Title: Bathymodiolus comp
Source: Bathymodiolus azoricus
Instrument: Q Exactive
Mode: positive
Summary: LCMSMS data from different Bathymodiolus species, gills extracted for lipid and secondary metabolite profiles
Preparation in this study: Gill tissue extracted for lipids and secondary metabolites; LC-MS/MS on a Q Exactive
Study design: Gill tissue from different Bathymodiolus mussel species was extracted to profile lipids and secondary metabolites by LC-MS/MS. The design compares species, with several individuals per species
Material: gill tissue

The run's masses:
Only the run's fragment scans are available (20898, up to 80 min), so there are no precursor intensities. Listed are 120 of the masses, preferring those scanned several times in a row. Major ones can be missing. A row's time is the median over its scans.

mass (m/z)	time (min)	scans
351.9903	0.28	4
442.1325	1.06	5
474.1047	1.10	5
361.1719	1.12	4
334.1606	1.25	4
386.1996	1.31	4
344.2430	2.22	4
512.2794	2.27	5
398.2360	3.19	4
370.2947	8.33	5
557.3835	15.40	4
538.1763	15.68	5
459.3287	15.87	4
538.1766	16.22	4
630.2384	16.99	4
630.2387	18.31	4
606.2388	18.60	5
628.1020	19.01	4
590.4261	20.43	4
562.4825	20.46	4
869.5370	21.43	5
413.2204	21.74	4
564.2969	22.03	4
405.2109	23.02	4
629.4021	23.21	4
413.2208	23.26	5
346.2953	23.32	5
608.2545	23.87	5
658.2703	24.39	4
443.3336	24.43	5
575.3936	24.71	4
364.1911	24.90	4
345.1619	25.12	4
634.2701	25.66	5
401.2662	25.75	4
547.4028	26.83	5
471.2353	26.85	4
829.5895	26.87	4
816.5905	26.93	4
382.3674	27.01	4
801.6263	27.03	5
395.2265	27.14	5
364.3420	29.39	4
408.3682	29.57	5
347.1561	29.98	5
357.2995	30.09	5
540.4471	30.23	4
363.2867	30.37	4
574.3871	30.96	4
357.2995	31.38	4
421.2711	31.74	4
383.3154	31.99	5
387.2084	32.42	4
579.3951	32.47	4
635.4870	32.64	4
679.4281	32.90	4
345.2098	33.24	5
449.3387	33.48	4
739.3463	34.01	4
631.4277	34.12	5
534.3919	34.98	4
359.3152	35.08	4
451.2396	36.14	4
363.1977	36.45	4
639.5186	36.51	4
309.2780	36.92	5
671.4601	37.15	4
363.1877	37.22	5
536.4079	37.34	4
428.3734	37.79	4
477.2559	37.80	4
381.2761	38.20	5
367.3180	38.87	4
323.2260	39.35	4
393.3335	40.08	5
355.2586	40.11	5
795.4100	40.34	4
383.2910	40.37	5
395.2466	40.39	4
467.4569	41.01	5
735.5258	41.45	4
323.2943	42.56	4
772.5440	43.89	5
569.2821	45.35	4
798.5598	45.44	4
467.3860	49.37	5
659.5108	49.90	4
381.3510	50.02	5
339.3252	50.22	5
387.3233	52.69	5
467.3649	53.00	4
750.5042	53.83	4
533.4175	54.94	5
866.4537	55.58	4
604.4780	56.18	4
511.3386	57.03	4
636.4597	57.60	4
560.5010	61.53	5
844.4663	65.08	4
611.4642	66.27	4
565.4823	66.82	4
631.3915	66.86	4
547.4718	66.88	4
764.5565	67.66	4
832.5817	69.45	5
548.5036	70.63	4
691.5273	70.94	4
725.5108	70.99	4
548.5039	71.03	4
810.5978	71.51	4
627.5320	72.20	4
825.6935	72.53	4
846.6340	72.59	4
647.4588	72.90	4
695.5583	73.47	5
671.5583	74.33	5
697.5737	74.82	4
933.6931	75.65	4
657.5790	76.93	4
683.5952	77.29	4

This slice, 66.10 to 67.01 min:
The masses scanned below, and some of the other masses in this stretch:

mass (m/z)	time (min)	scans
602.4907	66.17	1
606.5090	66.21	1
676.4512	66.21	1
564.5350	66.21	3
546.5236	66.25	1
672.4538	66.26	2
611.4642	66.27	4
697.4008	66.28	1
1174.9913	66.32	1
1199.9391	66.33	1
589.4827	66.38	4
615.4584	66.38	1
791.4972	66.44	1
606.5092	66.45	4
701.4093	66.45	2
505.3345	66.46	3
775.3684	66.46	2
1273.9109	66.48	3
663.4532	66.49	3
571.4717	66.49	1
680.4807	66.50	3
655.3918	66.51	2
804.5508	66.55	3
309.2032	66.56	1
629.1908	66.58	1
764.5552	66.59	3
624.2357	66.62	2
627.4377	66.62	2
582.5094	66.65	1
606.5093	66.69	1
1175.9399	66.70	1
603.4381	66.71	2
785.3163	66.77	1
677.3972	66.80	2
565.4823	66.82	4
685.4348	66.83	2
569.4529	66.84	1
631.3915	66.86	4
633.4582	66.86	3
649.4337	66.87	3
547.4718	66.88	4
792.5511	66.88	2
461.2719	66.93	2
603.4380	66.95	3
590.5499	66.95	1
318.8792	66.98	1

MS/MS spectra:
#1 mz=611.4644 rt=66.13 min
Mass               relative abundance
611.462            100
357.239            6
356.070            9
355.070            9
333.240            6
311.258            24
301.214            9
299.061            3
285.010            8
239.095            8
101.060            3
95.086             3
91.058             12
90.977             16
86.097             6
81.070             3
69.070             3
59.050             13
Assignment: By mass alone: 101.060 C5H9O2+, 95.086 C7H11+, 86.097 C5H12N+, 81.070 C6H9+, 69.070 C5H9+, 59.050 C3H7O+.

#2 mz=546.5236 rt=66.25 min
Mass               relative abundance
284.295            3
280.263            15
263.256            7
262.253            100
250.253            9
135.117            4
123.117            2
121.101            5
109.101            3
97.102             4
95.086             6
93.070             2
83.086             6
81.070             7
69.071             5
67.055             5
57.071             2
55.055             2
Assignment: Tentatively the lipid Cer 36:2;O2 (C36H69NO3, [M+H-H2O]+). Confidence 0.66.
Fragment ions: 67.055 C5H7+ | 69.071 C5H9+ | 81.070 C6H9+ | 83.086 C6H11+ | 95.086 C7H11+ | 97.102 C7H13+ | 121.101 C9H13+ | 135.117 C10H15+ | 250.253 C17H32N+ | 262.253 C18H32N+ | 280.263 C18H34NO+

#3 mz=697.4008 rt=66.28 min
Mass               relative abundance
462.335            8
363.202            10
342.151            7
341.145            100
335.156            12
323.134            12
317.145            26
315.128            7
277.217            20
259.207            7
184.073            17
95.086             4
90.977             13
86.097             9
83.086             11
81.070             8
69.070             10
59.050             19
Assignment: By mass alone: 86.097 C5H12N+, 83.086 C6H11+, 81.070 C6H9+, 69.070 C5H9+, 59.050 C3H7O+.

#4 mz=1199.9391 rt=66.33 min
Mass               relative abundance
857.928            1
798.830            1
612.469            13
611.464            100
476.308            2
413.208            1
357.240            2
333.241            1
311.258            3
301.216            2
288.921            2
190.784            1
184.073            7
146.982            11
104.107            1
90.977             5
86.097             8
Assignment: Ion formula probably C74H128NaO10+. This ion alone may not settle the call. Much of the strong signal is not assigned to this ion.

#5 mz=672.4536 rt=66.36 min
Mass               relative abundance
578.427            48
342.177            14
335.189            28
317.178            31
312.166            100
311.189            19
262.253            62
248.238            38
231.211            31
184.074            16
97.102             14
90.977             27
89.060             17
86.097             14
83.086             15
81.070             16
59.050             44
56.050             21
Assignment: By mass alone: 97.102 C7H13+, 89.060 C4H9O2+, 86.097 C5H12N+, 83.086 C6H11+, 81.070 C6H9+, 59.050 C3H7O+, 56.050 C3H6N+. Formula candidates: C32H66NO13+ 0.41.

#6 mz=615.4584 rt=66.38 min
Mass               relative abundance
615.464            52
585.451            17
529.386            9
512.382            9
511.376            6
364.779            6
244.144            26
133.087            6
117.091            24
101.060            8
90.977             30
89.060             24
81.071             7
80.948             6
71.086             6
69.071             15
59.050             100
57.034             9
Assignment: Ion formula probably C36H64NaO6+. This spectrum alone may not be enough to confirm it. Confidence 0.59.
Fragment ions: 57.034 C3H5O+ | 59.050 C3H7O+ | 69.071 C5H9+ | 71.086 C5H11+ | 81.071 C6H9+ | 101.060 C5H9O2+ | 117.091 C6H13O2+ | 244.144 C14H21NaO2+• | 511.376 C31H52NaO4+ | 529.386 C31H54NaO5+ (loss of C5H10O) | 585.451 C35H62NaO5+ (loss of CH2O) | 615.464 precursor

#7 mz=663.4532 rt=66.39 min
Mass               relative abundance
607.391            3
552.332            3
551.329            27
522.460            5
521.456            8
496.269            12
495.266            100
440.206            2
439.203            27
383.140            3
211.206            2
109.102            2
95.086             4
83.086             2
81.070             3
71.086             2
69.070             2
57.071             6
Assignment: [M+H]+ of C42H63O4P, probably Tris(2,4-di-tert-butylphenyl)phosphate, CC(C)(C)c1ccc(OP(=O)(Oc2ccc(C(C)(C)C)cc2C(C)(C)C)Oc2ccc(C(C)(C)C)cc2C(C)(C)C)c(C(C)(C)C)c1. Confidence 0.80.
Ranked candidates for C42H63O4P [M+H]+: Tris(2,4-di-tert-butylphenyl)phosphate, CC(C)(C)c1ccc(OP(=O)(Oc2ccc(C(C)(C)C)cc2C(C)(C)C)Oc2ccc(C(C)(C)C)cc2C(C)(C)C)c(C(C)(C)C)c1 0.80 | something else 0.20
Fragment ions: 57.071 C4H9+ from *C(C)(C)C | 439.203 C26H32O4P+ | 495.266 C30H40O4P+ | 551.329 C34H48O4P+

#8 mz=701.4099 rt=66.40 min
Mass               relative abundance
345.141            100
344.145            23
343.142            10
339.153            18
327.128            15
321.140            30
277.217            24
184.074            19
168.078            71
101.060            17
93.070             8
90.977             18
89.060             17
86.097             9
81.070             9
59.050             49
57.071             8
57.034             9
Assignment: Elutes with scan 7, and together they fit one molecule, C42H63O4P, as [M+H]+ there and [M+K]+ here. So this ion is probably C42H63KO4P+.

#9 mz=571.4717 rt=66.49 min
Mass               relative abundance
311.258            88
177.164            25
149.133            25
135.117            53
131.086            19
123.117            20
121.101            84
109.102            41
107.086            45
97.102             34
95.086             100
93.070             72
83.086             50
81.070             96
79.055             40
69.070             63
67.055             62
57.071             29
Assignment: Likely formula C37H64O5 ([M+H-H2O]+, ion C37H63O4+). Confidence 0.81.
Fragment ions: 57.071 C4H9+ | 67.055 C5H7+ | 69.070 C5H9+ | 79.055 C6H7+ | 81.070 C6H9+ | 83.086 C6H11+ | 93.070 C7H9+ | 95.086 C7H11+ | 97.102 C7H13+ | 107.086 C8H11+ | 109.102 C8H13+ | 121.101 C9H13+ | 123.117 C9H15+ | 131.086 C10H11+ | 135.117 C10H15+ | 149.133 C11H17+ | 177.164 C13H21+ | 311.258 C19H35O3+

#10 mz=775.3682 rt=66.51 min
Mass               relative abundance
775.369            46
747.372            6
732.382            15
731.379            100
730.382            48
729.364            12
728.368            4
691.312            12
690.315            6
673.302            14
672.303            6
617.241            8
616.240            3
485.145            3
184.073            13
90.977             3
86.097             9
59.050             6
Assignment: Neutral losses: CO2 to 731.379, CH2O2 to 729.364. By mass alone: 86.097 C5H12N+, 59.050 C3H7O+.

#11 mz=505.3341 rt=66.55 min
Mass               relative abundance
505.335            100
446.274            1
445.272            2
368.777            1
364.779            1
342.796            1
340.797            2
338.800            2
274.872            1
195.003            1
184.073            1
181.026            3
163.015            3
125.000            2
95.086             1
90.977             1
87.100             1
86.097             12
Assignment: By mass alone: 95.086 C7H11+, 86.097 C5H12N+.

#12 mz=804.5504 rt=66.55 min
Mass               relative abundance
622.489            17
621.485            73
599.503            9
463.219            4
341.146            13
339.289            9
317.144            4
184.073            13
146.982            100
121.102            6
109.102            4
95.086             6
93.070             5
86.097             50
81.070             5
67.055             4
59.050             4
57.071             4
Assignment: Tentatively the lipid PC 36:4 (C44H80NO8P, [M+Na]+). Confidence 0.58.
Fragment ions: 59.050 C3H7O+ | 67.055 C5H7+ | 81.070 C6H9+ | 86.097 C5H12N+ | 93.070 C7H9+ | 95.086 C7H11+ | 121.102 C9H13+ | 146.982 C2H5NaO4P+ | 339.289 C19H40NaO3+

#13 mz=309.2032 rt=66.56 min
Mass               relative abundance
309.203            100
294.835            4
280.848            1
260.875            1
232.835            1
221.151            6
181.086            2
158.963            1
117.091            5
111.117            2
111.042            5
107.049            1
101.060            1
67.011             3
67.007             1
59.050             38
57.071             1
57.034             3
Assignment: Tentatively 2,2,4-Trimethyl-1,3-pentadienol diisobutyrate, CC(C)C(=O)OCC(C)(C)C(OC(=O)C(C)C)C(C)C or a related isomer (C16H30O4, [M+Na]+). Confidence 0.60.
Ranked candidates for C16H30O4 [M+Na]+: 2,2,4-Trimethyl-1,3-pentadienol diisobutyrate, CC(C)C(=O)OCC(C)(C)C(OC(=O)C(C)C)C(C)C 0.30 | something else 0.70
Fragment ions: 57.034 C3H5O+ | 59.050 C3H7O+ | 111.042 C4H8NaO2+ | 111.117 C8H15+ | 117.091 C6H13O2+ | 221.151 C12H22NaO2+ (loss of C4H8O2) | 309.203 precursor

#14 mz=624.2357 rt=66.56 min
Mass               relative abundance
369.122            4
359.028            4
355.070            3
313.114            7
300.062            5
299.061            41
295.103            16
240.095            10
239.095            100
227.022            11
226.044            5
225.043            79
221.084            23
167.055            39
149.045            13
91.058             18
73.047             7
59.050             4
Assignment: Reads as siloxane background ion. Confidence 0.95.

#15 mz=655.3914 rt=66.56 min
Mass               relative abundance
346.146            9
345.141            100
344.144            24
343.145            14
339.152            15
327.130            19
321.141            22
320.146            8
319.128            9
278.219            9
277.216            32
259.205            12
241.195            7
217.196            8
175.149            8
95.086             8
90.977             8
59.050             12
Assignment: By mass alone: 95.086 C7H11+, 59.050 C3H7O+.

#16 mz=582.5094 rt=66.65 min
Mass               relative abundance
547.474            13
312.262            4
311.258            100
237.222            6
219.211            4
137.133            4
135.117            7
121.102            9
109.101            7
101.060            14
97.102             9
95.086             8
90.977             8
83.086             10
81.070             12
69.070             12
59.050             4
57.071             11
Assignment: diacylglycerol; DG 16:1_16:1; C35H64O5; [M+NH4]+.
Fragment ions: 57.071 C4H9+ | 69.070 C5H9+ | 81.070 C6H9+ | 83.086 C6H11+ | 95.086 C7H11+ | 97.102 C7H13+ | 101.060 C5H9O2+ | 109.101 C8H13+ | 121.102 C9H13+ | 135.117 C10H15+ | 237.222 C16H29O+ | 547.474 C35H63O4+ (loss of H2O + NH3)

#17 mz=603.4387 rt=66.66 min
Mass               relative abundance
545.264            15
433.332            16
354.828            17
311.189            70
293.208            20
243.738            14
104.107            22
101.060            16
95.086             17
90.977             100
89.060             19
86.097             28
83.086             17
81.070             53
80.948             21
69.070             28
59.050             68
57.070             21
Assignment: Appears at about the same time as scan 16, and together they fit one molecule, C35H64O5, as [M+NH4]+ there and [M+K]+ here. From this scan alone: By mass alone: 104.107 C5H14NO+, 101.060 C5H9O2+, 95.086 C7H11+, 89.060 C4H9O2+, 86.097 C5H12N+, 83.086 C6H11+, 81.070 C6H9+, 69.070 C5H9+, 59.050 C3H7O+, 57.070 C4H9+.

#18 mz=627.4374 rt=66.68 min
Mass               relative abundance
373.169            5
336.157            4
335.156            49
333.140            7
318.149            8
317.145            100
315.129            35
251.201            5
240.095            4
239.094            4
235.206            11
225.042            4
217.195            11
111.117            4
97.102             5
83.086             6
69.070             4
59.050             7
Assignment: Ion formula C37H64KO5+; adduct and structure open. This ion alone may not settle the call. Much of the strong signal is not assigned to this ion.

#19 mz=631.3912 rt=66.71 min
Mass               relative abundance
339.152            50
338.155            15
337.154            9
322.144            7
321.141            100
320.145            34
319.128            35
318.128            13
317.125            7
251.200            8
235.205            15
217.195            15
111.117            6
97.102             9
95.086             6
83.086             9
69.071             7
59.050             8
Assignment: By mass alone: 111.117 C8H15+, 97.102 C7H13+, 95.086 C7H11+, 83.086 C6H11+, 69.071 C5H9+, 59.050 C3H7O+.

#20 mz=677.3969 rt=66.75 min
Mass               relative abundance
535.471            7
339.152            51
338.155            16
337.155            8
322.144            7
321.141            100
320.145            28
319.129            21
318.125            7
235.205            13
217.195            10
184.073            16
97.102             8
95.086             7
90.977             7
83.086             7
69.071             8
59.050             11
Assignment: By mass alone: 97.102 C7H13+, 95.086 C7H11+, 83.086 C6H11+, 69.071 C5H9+, 59.050 C3H7O+.

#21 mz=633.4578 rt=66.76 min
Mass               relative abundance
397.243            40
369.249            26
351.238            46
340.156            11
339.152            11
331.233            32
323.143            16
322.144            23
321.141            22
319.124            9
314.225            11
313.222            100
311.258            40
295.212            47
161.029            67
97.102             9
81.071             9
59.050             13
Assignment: By mass alone: 97.102 C7H13+, 81.071 C6H9+, 59.050 C3H7O+.

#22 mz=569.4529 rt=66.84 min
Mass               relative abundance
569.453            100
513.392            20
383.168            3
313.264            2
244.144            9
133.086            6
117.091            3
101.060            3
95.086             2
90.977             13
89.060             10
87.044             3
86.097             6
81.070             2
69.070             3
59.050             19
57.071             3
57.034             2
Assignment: Neutral losses: C4H8 to 513.392. By mass alone: 133.086 C6H13O3+, 117.091 C6H13O2+, 101.060 C5H9O2+, 95.086 C7H11+, 89.060 C4H9O2+, 87.044 C4H7O2+, 86.097 C5H12N+, 81.070 C6H9+, 69.070 C5H9+, 59.050 C3H7O+, 57.071 C4H9+, 57.034 C3H5O+.

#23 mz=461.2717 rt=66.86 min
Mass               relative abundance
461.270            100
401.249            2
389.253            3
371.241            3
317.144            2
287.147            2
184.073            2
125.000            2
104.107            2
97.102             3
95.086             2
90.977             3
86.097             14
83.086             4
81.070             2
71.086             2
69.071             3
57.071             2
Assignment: By mass alone: 104.107 C5H14NO+, 97.102 C7H13+, 95.086 C7H11+, 86.097 C5H12N+, 83.086 C6H11+, 81.070 C6H9+, 71.086 C5H11+, 69.071 C5H9+, 57.071 C4H9+.

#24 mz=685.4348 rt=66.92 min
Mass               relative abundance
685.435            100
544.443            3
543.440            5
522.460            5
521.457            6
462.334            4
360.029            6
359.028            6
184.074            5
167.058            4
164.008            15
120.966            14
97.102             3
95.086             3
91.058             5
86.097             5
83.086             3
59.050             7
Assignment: By mass alone: 97.102 C7H13+, 95.086 C7H11+, 86.097 C5H12N+, 83.086 C6H11+, 59.050 C3H7O+.

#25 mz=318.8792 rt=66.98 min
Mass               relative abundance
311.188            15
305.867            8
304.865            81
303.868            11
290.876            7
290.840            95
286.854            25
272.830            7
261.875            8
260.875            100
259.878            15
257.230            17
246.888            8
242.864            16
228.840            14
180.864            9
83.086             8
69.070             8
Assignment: Reads as inorganic or metal-containing ion. Confidence 0.80.

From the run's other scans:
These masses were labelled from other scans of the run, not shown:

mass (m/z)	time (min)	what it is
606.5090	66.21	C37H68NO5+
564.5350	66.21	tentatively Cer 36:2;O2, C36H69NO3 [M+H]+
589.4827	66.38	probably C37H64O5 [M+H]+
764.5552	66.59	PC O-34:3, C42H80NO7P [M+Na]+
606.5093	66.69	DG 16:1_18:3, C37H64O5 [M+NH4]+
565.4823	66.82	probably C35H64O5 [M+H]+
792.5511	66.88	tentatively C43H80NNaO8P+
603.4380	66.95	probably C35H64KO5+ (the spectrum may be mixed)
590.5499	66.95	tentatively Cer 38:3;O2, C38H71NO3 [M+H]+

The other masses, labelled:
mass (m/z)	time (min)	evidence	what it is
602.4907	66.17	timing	probably [M+K]+ of the molecule that gives 564.5350 (tentatively Cer 36:2;O2)
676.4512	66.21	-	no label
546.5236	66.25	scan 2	tentatively Cer 36:2;O2, C36H69NO3 [M+H-H2O]+
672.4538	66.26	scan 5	no label
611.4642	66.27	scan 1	no label
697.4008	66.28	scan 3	no label
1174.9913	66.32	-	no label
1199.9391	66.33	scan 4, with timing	probably [2M+Na]+ of the molecule that gives 589.4827 (C37H64O5)
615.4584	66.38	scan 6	tentatively C36H64NaO6+
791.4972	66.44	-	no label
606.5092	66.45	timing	probably [M+NH4]+ of the molecule that gives 589.4827 (C37H64O5)
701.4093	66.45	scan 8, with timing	probably [M+K]+ of the molecule that gives 663.4532 (likely Tris(2,4-di-tert-butylphenyl)phosphate), usually a lab contaminant
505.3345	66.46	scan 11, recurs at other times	no label (perhaps background, or a peak's tail)
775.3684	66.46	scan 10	no label
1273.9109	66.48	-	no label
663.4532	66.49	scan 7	likely Tris(2,4-di-tert-butylphenyl)phosphate, C42H63O4P [M+H]+, usually a lab contaminant
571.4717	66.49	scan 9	probably C37H64O5 [M+H-H2O]+
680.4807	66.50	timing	probably [M+NH4]+ of the molecule that gives 663.4532 (likely Tris(2,4-di-tert-butylphenyl)phosphate), usually a lab contaminant
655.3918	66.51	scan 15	no label
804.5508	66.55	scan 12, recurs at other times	tentatively PC 36:4, C44H80NO8P [M+Na]+ (perhaps background, or a peak's tail)
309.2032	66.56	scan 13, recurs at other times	tentatively 2,2,4-Trimethyl-1,3-pentadienol diisobutyrate or an isomer, C16H30O4 [M+Na]+, usually a lab contaminant (perhaps background, or a peak's tail)
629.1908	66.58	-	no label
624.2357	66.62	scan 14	probably a siloxane background ion
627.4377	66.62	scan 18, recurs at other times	probably C37H64KO5+ (the spectrum may be mixed) (perhaps background, or a peak's tail)
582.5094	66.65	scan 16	DG 16:1_16:1, C35H64O5 [M+NH4]+
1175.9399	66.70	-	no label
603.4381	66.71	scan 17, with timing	probably [M+K]+ of the molecule that gives 582.5094 (DG 16:1_16:1)
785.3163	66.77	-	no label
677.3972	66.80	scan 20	no label
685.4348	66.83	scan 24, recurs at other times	no label (perhaps background, or a peak's tail)
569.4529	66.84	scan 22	no label
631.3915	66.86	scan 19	no label
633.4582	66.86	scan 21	no label
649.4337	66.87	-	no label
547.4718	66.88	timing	probably [M+H-H2O]+ of the molecule that gives 565.4823 (C35H64O5)
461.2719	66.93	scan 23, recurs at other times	no label (perhaps background, or a peak's tail)
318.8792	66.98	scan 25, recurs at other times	probably an inorganic or metal-containing ion (perhaps background, or a peak's tail)

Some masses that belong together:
- At 66.21 min, 2 masses probably come from one molecule, tentatively Cer 36:2;O2 (C36H69NO3): 564.5350 [M+H]+ and 602.4907 [M+K]+.
- At 66.38 min, 3 masses probably come from one molecule, C37H64O5: 589.4827 [M+H]+, 606.5092 [M+NH4]+ and 1199.9391 [2M+Na]+.
- At 66.49 min, 3 masses probably come from one molecule, likely Tris(2,4-di-tert-butylphenyl)phosphate (C42H63O4P), usually a lab contaminant: 663.4532 [M+H]+, 680.4807 [M+NH4]+ and 701.4093 [M+K]+.
- At 66.65 min, 2 masses probably come from one molecule, DG 16:1_16:1 (C35H64O5): 582.5094 [M+NH4]+ and 603.4381 [M+K]+.
- At 66.82 min, 2 masses probably come from one molecule, C35H64O5: 565.4823 [M+H]+ and 547.4718 [M+H-H2O]+.